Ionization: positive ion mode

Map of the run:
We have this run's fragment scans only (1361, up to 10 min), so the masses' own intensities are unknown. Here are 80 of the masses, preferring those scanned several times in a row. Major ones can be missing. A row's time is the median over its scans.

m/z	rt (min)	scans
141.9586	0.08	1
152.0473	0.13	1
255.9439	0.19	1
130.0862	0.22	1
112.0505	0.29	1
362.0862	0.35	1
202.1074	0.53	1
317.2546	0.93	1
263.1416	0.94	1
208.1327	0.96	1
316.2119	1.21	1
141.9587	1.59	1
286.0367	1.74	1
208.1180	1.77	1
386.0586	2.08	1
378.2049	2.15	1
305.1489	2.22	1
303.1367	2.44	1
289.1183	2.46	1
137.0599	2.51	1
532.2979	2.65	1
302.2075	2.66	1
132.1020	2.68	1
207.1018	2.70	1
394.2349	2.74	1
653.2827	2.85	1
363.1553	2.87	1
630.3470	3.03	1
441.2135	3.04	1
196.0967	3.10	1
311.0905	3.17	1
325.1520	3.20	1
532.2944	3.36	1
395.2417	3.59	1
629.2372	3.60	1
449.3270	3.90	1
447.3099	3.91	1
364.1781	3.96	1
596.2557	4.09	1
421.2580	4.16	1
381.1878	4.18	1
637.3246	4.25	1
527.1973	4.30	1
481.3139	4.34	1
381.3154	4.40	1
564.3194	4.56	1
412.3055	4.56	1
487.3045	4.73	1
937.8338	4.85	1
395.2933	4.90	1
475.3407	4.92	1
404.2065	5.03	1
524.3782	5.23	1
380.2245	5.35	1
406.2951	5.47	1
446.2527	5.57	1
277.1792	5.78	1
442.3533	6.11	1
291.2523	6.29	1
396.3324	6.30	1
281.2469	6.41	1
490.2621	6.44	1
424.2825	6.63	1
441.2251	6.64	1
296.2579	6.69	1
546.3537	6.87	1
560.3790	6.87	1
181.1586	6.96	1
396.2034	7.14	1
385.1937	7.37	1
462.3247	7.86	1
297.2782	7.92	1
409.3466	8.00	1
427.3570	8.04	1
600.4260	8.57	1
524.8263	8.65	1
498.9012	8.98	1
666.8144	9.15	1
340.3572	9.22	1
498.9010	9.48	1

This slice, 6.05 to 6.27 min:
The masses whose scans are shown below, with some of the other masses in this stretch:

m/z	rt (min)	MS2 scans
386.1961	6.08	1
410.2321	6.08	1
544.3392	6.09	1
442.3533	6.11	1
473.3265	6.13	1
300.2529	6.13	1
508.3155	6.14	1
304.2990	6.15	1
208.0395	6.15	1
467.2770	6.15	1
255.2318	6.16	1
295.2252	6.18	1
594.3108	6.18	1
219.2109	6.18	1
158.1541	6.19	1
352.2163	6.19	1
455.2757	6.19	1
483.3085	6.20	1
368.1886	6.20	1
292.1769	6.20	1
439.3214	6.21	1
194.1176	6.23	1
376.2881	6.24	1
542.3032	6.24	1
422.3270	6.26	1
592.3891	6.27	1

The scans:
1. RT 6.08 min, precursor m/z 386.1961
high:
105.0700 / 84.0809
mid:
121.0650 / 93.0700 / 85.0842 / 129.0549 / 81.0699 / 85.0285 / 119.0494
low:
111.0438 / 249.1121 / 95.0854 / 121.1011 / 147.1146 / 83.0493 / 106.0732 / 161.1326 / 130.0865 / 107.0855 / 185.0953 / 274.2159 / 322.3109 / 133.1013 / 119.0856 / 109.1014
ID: Best ion formula, uncertain: C22H28NO5+.
Annotated peaks: 129.0549: C6H9O3+; 121.0650: C8H9O+; 119.0494: C8H7O+; 105.0700: C8H9+; 93.0700: C7H9+; 85.0285: C4H5O2+; 81.0699: C6H9+

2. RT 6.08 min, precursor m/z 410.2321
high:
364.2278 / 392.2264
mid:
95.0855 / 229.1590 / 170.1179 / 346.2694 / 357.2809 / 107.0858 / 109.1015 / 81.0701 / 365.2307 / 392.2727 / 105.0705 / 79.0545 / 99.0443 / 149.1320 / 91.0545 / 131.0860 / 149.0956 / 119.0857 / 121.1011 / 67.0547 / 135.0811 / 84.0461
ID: Best ion formula, uncertain: C25H32NO4+.
Annotated peaks: 364.2278: C24H30NO2+; 229.1590: C16H21O+; 170.1179: C9H16NO2+; 149.1320: C11H17+; 149.0956: C10H13O+; 135.0811: C9H11O+; 131.0860: C10H11+; 121.1011: C9H13+; 119.0857: C9H11+; 109.1015: C8H13+; 107.0858: C8H11+; 105.0705: C8H9+; 99.0443: C5H7O2+; 95.0855: C7H11+; 91.0545: C7H7+; 81.0701: C6H9+; 79.0545: C6H7+; 67.0547: C5H7+

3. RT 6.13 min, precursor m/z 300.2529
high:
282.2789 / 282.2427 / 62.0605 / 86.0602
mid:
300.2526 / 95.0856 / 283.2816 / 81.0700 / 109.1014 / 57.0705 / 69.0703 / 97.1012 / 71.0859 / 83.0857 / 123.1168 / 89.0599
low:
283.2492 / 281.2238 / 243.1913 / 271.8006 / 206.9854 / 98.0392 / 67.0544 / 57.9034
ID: C17H34NO3+; most likely C17H33NO3 as [M+H]+. No structure assigned.
Ranked candidates for C17H33NO3 [M+H]+: CCCCCCCCCCCCC(=O)CC(=O)NCCO (in silico), p=0.06; 2-[methyl(tetradecanoyl)amino]acetic acid, CCCCCCCCCCCCCC(=O)N(C)CC(=O)O, p=0.03; CCCCC(=O)CCCCCCCCCC(=O)NCCO (in silico), p=0.03; not listed, p=0.88
Annotated peaks: 300.2526: precursor; 282.2427: C17H32NO2+; 123.1168: C9H15+; 109.1014: C8H13+; 97.1012: C7H13+; 95.0856: C7H11+; 86.0602: C4H8NO+; 83.0857: C6H11+; 81.0700: C6H9+; 71.0859: C5H11+; 69.0703: C5H9+; 62.0605: C2H8NO+; 57.0705: C4H9+

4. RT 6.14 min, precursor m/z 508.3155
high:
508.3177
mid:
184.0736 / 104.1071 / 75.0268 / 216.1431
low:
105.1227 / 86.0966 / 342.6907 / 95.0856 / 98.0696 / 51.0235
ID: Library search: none. No confident formula. By mass alone: 104.1071 C5H14NO+, 95.0856 C7H11+, 86.0966 C5H12N+, 51.0235 C4H3+.

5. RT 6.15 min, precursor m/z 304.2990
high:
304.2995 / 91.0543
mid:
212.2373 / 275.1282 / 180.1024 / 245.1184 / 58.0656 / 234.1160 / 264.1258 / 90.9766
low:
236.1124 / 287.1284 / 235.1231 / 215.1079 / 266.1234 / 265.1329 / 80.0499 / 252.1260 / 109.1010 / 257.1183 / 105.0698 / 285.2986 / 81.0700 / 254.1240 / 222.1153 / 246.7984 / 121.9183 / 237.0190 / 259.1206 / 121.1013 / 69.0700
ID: [M]+ of C21H38N; probably Benzododecinium, CCCCCCCCCCCC[N+](C)(C)Cc1ccccc1 or a near isomer. Likely class: Benzene and substituted derivatives.
Annotated peaks: 304.2995: precursor; 212.2373: C14H30N+; 109.1010: C8H13+; 91.0543: C7H7+; 80.0499: C5H6N+; 58.0656: C3H8N+

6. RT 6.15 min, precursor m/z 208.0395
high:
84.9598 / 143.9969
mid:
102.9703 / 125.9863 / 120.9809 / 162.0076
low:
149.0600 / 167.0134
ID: Probably not a sample metabolite as such: calcium adduct ion, CaC7H10N3O2+.

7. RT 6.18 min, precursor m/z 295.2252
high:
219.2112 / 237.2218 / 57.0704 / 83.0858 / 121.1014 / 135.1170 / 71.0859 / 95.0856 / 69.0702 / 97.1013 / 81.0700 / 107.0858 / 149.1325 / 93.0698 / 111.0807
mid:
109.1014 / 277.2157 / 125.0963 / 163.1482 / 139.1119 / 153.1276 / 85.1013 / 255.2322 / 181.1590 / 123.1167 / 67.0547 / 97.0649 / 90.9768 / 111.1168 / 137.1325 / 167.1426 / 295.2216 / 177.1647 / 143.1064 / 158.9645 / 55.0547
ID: Best ion formula, uncertain: C18H31O3+.
Annotated peaks: 277.2157: C18H29O2+; 237.2218: C16H29O+; 219.2112: C16H27+; 181.1590: C12H21O+; 177.1647: C13H21+; 167.1426: C11H19O+; 163.1482: C12H19+; 153.1276: C10H17O+; 149.1325: C11H17+; 143.1064: C8H15O2+; 139.1119: C9H15O+; 137.1325: C10H17+; 135.1170: C10H15+; 125.0963: C8H13O+; 123.1167: C9H15+; 121.1014: C9H13+; 111.1168: C8H15+; 111.0807: C7H11O+; 109.1014: C8H13+; 107.0858: C8H11+; 97.1013: C7H13+; 97.0649: C6H9O+; 95.0856: C7H11+; 93.0698: C7H9+; 85.1013: C6H13+; 83.0858: C6H11+; 81.0700: C6H9+; 71.0859: C5H11+; 69.0702: C5H9+; 67.0547: C5H7+; 57.0704: C4H9+; 55.0547: C4H7+

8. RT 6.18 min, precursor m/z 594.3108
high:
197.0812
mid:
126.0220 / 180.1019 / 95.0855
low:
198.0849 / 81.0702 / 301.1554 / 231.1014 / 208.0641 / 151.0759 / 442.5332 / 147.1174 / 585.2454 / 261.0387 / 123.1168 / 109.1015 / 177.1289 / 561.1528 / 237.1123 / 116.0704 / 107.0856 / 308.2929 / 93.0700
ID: Best ion formula, uncertain: C31H48NO8S+.
Annotated peaks: 231.1014: C14H15O3+; 197.0812: C10H13O4+; 180.1019: C10H14NO2+; 126.0220: C2H8NO3S+; 95.0855: C7H11+; 81.0702: C6H9+

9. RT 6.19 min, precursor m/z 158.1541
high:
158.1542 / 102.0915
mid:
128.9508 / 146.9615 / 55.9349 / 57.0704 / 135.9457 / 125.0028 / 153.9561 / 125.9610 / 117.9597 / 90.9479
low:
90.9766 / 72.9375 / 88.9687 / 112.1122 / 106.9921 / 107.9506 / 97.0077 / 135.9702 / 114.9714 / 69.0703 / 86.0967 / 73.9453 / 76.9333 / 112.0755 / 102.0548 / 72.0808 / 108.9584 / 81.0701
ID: C9H20NO+; most likely C9H19NO as [M+H]+. No structure assigned.

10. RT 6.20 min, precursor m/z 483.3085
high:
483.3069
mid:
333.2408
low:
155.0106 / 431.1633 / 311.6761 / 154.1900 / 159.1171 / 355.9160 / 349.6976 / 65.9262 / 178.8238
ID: Best ion formula, uncertain: C28H44NaO5+. This ion alone may not settle the call.

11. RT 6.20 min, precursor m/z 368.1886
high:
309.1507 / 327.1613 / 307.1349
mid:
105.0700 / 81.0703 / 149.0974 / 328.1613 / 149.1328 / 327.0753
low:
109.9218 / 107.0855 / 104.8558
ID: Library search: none. Ranked ion formulas (unconfirmed): C19H30NO4S+ 0.76. If right, neutral C19H29NO4S, [M+H]+. Assuming C19H30NO4S+: assigned ions: 327.1613 C17H27O4S+, 309.1507 C17H25O3S+, 307.1349 C17H23O3S+, 149.1328 C11H17+, 107.0855 C8H11+, 105.0700 C8H9+, 81.0703 C6H9+.

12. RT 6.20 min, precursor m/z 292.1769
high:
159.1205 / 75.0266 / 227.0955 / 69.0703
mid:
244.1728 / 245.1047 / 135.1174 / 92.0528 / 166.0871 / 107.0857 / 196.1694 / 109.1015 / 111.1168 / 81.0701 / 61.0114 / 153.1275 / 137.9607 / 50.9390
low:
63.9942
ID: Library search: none. No confident formula. Mass differences fit CH4S to 244.1728. By mass alone: 153.1275 C10H17O+, 111.1168 C8H15+, 109.1015 C8H13+, 107.0857 C8H11+, 81.0701 C6H9+, 69.0703 C5H9+.

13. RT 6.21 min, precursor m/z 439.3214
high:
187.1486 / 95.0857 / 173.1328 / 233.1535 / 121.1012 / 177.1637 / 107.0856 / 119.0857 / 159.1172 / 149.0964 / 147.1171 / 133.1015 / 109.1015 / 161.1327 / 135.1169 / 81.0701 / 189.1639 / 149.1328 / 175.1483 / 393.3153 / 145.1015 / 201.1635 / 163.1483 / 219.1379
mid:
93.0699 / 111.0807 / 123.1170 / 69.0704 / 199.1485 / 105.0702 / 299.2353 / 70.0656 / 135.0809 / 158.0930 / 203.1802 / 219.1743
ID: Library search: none. No confident formula. Mass differences fit CH2O2 to 393.3153. By mass alone: 173.1328 C13H17+, 163.1483 C12H19+, 161.1327 C12H17+, 159.1172 C12H15+, 149.1328 C11H17+, 149.0964 C10H13O+, 147.1171 C11H15+, 145.1015 C11H13+, 135.1169 C10H15+, 135.0809 C9H11O+, 133.1015 C10H13+, 123.1170 C9H15+, 121.1012 C9H13+, 119.0857 C9H11+, 111.0807 C7H11O+, 109.1015 C8H13+, 107.0856 C8H11+, 105.0702 C8H9+, 95.0857 C7H11+, 93.0699 C7H9+, 81.0701 C6H9+, 70.0656 C4H8N+, 69.0704 C5H9+.

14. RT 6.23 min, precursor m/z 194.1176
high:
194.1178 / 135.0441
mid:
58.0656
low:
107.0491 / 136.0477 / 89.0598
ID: [M]+ of C11H16NO2; best candidate, uncertain: (4-carboxyphenyl)methyl-trimethylazanium, C[N+](C)(C)Cc1ccc(C(=O)O)cc1.
Ranked candidates for C11H16NO2 [M]+: (4-carboxyphenyl)methyl-trimethylazanium, C[N+](C)(C)Cc1ccc(C(=O)O)cc1, p=0.58; (3-carboxyphenyl)methyl-trimethylazanium, C[N+](C)(C)Cc1cccc(C(=O)O)c1, p=0.06; not listed, p=0.36
Annotated peaks: 194.1178: precursor; 135.0441: C8H7O2+; 107.0491: C7H7O+; 58.0656: C3H8N+

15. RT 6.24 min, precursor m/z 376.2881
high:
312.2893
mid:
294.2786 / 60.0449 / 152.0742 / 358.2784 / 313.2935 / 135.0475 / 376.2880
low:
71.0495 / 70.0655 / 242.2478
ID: C20H42NO3S+; most likely C20H41NO3S as [M+H]+. No structure assigned.
Annotated peaks: 376.2880: precursor; 358.2784: C20H40NO2S+; 312.2893: C19H38NO2+; 294.2786: C19H36NO+; 152.0742: C5H14NO2S+; 135.0475: C5H11O2S+; 71.0495: C4H7O+; 60.0449: C2H6NO+

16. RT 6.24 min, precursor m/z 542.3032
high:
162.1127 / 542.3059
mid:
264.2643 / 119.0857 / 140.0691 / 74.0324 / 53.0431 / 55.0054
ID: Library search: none. No confident formula. By mass alone: 162.1127 C7H16NO3+, 119.0857 C9H11+.

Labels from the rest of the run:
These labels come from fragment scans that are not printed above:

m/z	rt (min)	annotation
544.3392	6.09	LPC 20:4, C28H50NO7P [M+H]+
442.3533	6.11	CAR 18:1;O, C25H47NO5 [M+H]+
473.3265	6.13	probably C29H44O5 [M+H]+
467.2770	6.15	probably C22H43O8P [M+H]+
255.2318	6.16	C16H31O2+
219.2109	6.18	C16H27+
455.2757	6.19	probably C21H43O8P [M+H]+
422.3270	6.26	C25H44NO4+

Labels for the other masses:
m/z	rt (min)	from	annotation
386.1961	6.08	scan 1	tentatively C22H28NO5+
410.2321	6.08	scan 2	tentatively C25H32NO4+
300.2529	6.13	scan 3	probably C17H33NO3 [M+H]+
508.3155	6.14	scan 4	unknown
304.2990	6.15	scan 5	likely Benzododecinium or an isomer, C21H38N [M]+, usually a lab contaminant
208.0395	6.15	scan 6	probably a calcium adduct ion
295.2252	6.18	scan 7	tentatively C18H31O3+
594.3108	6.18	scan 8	tentatively C31H48NO8S+
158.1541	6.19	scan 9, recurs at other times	probably C9H19NO [M+H]+ (perhaps background, or a peak's tail)
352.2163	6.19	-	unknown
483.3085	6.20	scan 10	tentatively C28H44NaO5+
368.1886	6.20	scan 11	unknown
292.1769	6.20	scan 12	unknown
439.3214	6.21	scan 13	unknown
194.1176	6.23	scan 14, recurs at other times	tentatively (4-carboxyphenyl)methyl-trimethylazanium, C11H16NO2 [M]+, usually a lab contaminant (perhaps background, or a peak's tail)
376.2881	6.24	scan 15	probably C20H41NO3S [M+H]+
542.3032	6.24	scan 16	unknown
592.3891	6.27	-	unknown